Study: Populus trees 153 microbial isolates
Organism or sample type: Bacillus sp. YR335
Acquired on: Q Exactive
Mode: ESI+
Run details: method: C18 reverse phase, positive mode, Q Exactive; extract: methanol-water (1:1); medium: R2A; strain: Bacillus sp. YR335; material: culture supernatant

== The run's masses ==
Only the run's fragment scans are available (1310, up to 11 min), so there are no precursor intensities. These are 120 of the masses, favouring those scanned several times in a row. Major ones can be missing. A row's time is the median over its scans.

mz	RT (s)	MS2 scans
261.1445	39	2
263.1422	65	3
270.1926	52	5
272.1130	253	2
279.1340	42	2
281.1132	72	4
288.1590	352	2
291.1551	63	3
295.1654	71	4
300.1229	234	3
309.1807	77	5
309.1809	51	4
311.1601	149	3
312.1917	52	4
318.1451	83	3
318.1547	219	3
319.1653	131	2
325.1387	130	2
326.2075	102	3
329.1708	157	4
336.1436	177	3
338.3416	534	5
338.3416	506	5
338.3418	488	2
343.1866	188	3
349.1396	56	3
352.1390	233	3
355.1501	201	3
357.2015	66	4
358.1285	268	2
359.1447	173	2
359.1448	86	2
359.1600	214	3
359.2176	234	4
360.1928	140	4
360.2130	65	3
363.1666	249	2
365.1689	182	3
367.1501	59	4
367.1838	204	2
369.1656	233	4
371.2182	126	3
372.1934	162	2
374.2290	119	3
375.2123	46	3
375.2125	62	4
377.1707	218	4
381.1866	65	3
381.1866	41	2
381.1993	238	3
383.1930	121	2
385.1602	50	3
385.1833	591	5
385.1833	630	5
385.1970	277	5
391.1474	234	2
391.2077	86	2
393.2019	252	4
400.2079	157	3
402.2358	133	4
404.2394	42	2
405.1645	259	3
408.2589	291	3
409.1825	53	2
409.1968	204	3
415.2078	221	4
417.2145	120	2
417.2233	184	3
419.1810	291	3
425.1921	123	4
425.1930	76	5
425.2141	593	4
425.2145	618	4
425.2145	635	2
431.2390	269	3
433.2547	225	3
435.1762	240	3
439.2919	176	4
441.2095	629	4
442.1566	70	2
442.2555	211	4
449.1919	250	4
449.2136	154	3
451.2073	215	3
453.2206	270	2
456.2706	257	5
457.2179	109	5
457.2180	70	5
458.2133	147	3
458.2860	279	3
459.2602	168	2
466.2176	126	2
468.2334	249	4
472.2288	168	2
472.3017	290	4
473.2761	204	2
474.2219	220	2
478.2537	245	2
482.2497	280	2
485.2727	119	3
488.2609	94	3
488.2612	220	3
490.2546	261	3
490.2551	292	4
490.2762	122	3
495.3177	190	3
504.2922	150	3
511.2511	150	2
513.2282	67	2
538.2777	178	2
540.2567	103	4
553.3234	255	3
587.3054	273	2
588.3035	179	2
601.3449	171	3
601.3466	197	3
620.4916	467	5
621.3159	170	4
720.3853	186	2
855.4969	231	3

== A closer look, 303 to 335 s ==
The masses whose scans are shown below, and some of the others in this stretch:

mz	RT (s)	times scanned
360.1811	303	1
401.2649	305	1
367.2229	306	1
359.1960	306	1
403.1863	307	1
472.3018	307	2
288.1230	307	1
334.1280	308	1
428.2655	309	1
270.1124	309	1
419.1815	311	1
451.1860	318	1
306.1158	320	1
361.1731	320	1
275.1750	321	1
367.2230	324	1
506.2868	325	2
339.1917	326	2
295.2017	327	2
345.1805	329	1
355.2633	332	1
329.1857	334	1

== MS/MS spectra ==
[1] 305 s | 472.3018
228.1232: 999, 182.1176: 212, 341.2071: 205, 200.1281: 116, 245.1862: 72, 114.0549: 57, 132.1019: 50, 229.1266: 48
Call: Assigned ions: 341.2071 C17H29N2O5+, 245.1862 C12H25N2O3+, 228.1232 C11H18NO4+, 200.1281 C10H18NO3+, 182.1176 C10H16NO2+, 114.0549 C5H8NO2+. C23H42N3O7+; most likely C23H41N3O7 as [M+H]+. No structure assigned. Class: Carboxylic acids and derivatives.

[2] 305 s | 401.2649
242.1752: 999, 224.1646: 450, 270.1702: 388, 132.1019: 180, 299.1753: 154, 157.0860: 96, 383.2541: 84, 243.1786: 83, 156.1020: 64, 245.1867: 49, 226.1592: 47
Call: C20H37N2O6+; most likely C20H36N2O6 as [M+H]+. No structure assigned.

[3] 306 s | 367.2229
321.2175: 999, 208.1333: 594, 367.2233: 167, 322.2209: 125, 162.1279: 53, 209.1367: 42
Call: C19H31N2O5+; most likely C19H30N2O5 as [M+H]+. No structure assigned. Class: Carboxylic acids and derivatives.

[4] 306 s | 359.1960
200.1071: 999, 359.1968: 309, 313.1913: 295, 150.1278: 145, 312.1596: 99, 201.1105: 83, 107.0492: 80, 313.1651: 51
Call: C20H27N2O4+; most likely C20H26N2O4 as [M+H]+. No structure assigned. Class: Carboxylic acids and derivatives.

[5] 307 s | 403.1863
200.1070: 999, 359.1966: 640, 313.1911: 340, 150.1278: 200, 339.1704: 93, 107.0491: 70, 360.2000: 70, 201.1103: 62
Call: Precursor loses CO2 to 359.1966, C8H13NO5 to 200.1070. Fragments with one fitting formula: 150.1278 C10H16N+, 107.0491 C7H7O+. Tentative formulas, best first: C21H27N2O6+, score 0.83. If right, neutral C21H26N2O6, [M+H]+. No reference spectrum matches.

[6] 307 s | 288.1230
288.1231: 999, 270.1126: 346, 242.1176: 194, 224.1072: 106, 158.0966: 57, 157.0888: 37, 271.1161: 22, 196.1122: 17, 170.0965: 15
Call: Ion formula C16H18NO4+; adduct and structure open. Class: Carboxylic acids and derivatives.

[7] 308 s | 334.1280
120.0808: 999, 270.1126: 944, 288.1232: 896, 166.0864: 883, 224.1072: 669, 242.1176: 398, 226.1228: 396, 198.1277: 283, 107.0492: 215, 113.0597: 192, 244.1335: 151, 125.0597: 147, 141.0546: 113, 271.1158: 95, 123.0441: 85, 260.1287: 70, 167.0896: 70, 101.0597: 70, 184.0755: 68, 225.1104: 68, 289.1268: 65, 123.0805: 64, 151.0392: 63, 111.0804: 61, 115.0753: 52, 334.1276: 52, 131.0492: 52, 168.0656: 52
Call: Assigned product ions: 288.1232 C16H18NO4+, 270.1126 C16H16NO3+. C17H20NO6+; most likely C17H19NO6 as [M+H]+. No structure assigned. Class: Carboxylic acids and derivatives.

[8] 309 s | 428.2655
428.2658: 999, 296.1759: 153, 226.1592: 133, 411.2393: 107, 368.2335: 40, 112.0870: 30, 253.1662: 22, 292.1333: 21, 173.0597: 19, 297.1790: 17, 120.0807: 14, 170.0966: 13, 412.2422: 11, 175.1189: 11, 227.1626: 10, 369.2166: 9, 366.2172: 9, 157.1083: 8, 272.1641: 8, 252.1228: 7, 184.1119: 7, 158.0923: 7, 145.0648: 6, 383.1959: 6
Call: Fragment formulas: 411.2393 C23H31N4O3+, 368.2335 C22H30N3O2+, 296.1759 C18H22N3O+, 226.1592 C16H20N+. C23H34N5O3+; most likely C23H33N5O3 as [M+H]+. No structure assigned.

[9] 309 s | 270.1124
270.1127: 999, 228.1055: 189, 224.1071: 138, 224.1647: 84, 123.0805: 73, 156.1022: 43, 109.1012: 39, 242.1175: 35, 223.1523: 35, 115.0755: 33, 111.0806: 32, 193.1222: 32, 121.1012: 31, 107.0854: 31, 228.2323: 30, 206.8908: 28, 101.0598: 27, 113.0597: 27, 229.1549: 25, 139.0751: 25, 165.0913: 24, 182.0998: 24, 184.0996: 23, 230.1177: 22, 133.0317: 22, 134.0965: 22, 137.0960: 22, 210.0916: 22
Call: Precursor loses CO to 242.1175, CH2O2 to 224.1071, C2H4O2 to 210.0916. Tentative composition C16H16NO3+.

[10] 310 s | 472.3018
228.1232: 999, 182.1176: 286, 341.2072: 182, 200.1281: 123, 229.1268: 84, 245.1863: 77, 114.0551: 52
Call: C23H42N3O7+; most likely C23H41N3O7 as [M+H]+. No structure assigned. Class: Carboxylic acids and derivatives.

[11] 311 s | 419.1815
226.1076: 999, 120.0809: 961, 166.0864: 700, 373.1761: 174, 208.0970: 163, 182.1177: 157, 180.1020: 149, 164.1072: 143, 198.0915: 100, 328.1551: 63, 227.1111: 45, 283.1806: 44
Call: Fragments: 373.1761 C20H25N2O5+, 226.1076 C11H16NO4+, 166.0864 C9H12NO2+. C21H27N2O7+; most likely C21H26N2O7 as [M+H]+. No structure assigned. Class: Carboxylic acids and derivatives.

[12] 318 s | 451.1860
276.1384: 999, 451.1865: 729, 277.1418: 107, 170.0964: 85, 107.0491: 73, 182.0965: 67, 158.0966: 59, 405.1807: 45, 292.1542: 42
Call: Peaks explained: 405.1807 C24H25N2O4+, 276.1384 C19H18NO+, 182.0965 C13H12N+, 170.0964 C12H12N+, 158.0966 C11H12N+, 107.0491 C7H7O+. Tentative composition C25H27N2O6+.
Structure candidates for C25H26N2O6 [M+H]+, most likely first:
  Cc1ccc(C(=O)CC(C(=O)NC(CCC(=O)O)C(=O)O)c2c[nH]c3ccccc23)c(C)c1 (0.11)
  not listed (0.89)

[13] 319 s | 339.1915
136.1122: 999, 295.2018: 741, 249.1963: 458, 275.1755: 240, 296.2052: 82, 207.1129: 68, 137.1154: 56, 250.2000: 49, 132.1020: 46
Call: Precursor loses CO2 to 295.2018, CH2O2 + H2O to 275.1755, C8H13NO5 to 136.1122. Tentative formulas, best first: C17H27N2O5+, score 0.83. Under C17H27N2O5+: peaks explained: 295.2018 C16H27N2O3+, 275.1755 C16H23N2O2+, 249.1963 C15H25N2O+, 136.1122 C9H14N+. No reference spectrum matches.

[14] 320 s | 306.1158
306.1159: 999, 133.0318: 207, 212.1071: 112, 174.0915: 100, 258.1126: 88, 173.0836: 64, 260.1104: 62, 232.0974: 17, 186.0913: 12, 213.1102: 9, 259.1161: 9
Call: C16H20NO3S+; most likely C16H19NO3S as [M+H]+. No structure assigned. Class: Carboxylic acids and derivatives.

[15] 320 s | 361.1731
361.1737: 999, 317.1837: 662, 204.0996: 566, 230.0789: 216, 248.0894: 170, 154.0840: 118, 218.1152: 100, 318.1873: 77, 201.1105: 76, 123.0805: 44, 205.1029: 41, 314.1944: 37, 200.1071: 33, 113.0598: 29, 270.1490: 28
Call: Precursor loses CO2 to 317.1837. Tentative composition C17H26N2NaO5+.

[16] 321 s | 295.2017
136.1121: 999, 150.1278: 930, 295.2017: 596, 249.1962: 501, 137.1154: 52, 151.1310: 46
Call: Fragment formulas: 249.1962 C15H25N2O+, 150.1278 C10H16N+, 136.1121 C9H14N+. Ion formula C16H27N2O3+; adduct and structure open.

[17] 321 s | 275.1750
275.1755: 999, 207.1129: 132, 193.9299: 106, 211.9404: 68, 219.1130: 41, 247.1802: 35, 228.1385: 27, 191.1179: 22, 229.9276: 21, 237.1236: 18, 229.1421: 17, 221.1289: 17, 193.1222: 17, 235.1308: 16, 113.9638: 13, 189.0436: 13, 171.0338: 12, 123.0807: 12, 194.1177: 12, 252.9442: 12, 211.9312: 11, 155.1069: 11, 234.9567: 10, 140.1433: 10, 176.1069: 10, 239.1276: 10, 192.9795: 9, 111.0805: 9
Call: Precursor loses CO to 247.1802, C4H8 to 219.1130, C5H8 to 207.1129. Fragments with one fitting formula: 155.1069 C9H15O2+, 140.1433 C9H18N+, 123.0807 C8H11O+, 111.0805 C7H11O+. Formula: undetermined. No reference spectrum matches.

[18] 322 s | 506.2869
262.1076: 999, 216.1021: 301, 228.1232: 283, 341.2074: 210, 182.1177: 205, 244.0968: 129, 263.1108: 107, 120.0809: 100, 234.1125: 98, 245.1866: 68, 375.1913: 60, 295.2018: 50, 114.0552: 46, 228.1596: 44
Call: C26H40N3O7+; most likely C26H39N3O7 as [M+H]+. No structure assigned.

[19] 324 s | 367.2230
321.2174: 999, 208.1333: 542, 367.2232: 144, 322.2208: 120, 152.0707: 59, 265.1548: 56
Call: C19H31N2O5+; most likely C19H30N2O5 as [M+H]+. No structure assigned. Class: Carboxylic acids and derivatives.

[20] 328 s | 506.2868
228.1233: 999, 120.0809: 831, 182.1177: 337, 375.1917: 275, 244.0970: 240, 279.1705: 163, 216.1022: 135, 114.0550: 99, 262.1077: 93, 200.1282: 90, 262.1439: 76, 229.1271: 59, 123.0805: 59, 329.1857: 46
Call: C26H40N3O7+; most likely C26H39N3O7 as [M+H]+. No structure assigned.

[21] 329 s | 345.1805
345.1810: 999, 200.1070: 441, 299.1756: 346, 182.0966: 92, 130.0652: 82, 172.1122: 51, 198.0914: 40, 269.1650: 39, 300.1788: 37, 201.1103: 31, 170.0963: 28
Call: C19H25N2O4+; most likely C19H24N2O4 as [M+H]+. No structure assigned. Class: Carboxylic acids and derivatives.

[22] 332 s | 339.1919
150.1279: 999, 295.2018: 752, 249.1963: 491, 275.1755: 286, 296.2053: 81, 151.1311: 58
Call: Precursor loses CO2 to 295.2018, CH2O2 + H2O to 275.1755. Fragments with one fitting formula: 150.1279 C10H16N+. Tentative formulas, best first: C17H27N2O5+, score 0.73. If right, neutral C17H26N2O5, [M+H]+. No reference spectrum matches.

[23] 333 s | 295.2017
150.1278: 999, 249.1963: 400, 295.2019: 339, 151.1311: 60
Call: Ion formula C16H27N2O3+; adduct and structure open.

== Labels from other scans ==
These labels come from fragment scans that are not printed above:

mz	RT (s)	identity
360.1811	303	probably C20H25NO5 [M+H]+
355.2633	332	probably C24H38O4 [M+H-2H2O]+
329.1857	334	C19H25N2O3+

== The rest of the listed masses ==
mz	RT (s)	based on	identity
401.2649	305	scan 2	probably C20H36N2O6 [M+H]+
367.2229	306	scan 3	probably C19H30N2O5 [M+H]+
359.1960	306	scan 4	probably C20H26N2O4 [M+H]+
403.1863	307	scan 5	unlabelled
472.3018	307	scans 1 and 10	probably C23H41N3O7 [M+H]+
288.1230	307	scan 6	C16H18NO4+
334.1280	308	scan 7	probably C17H19NO6 [M+H]+
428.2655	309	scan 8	probably C23H33N5O3 [M+H]+
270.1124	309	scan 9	tentatively C16H16NO3+
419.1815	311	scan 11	probably C21H26N2O7 [M+H]+
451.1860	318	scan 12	tentatively C25H27N2O6+
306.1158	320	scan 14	probably C16H19NO3S [M+H]+
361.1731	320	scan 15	tentatively C17H26N2NaO5+
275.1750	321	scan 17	unlabelled
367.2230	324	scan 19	probably C19H30N2O5 [M+H]+
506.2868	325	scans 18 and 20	probably C26H39N3O7 [M+H]+
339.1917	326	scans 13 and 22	unlabelled
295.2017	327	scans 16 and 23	C16H27N2O3+
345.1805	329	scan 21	probably C19H24N2O4 [M+H]+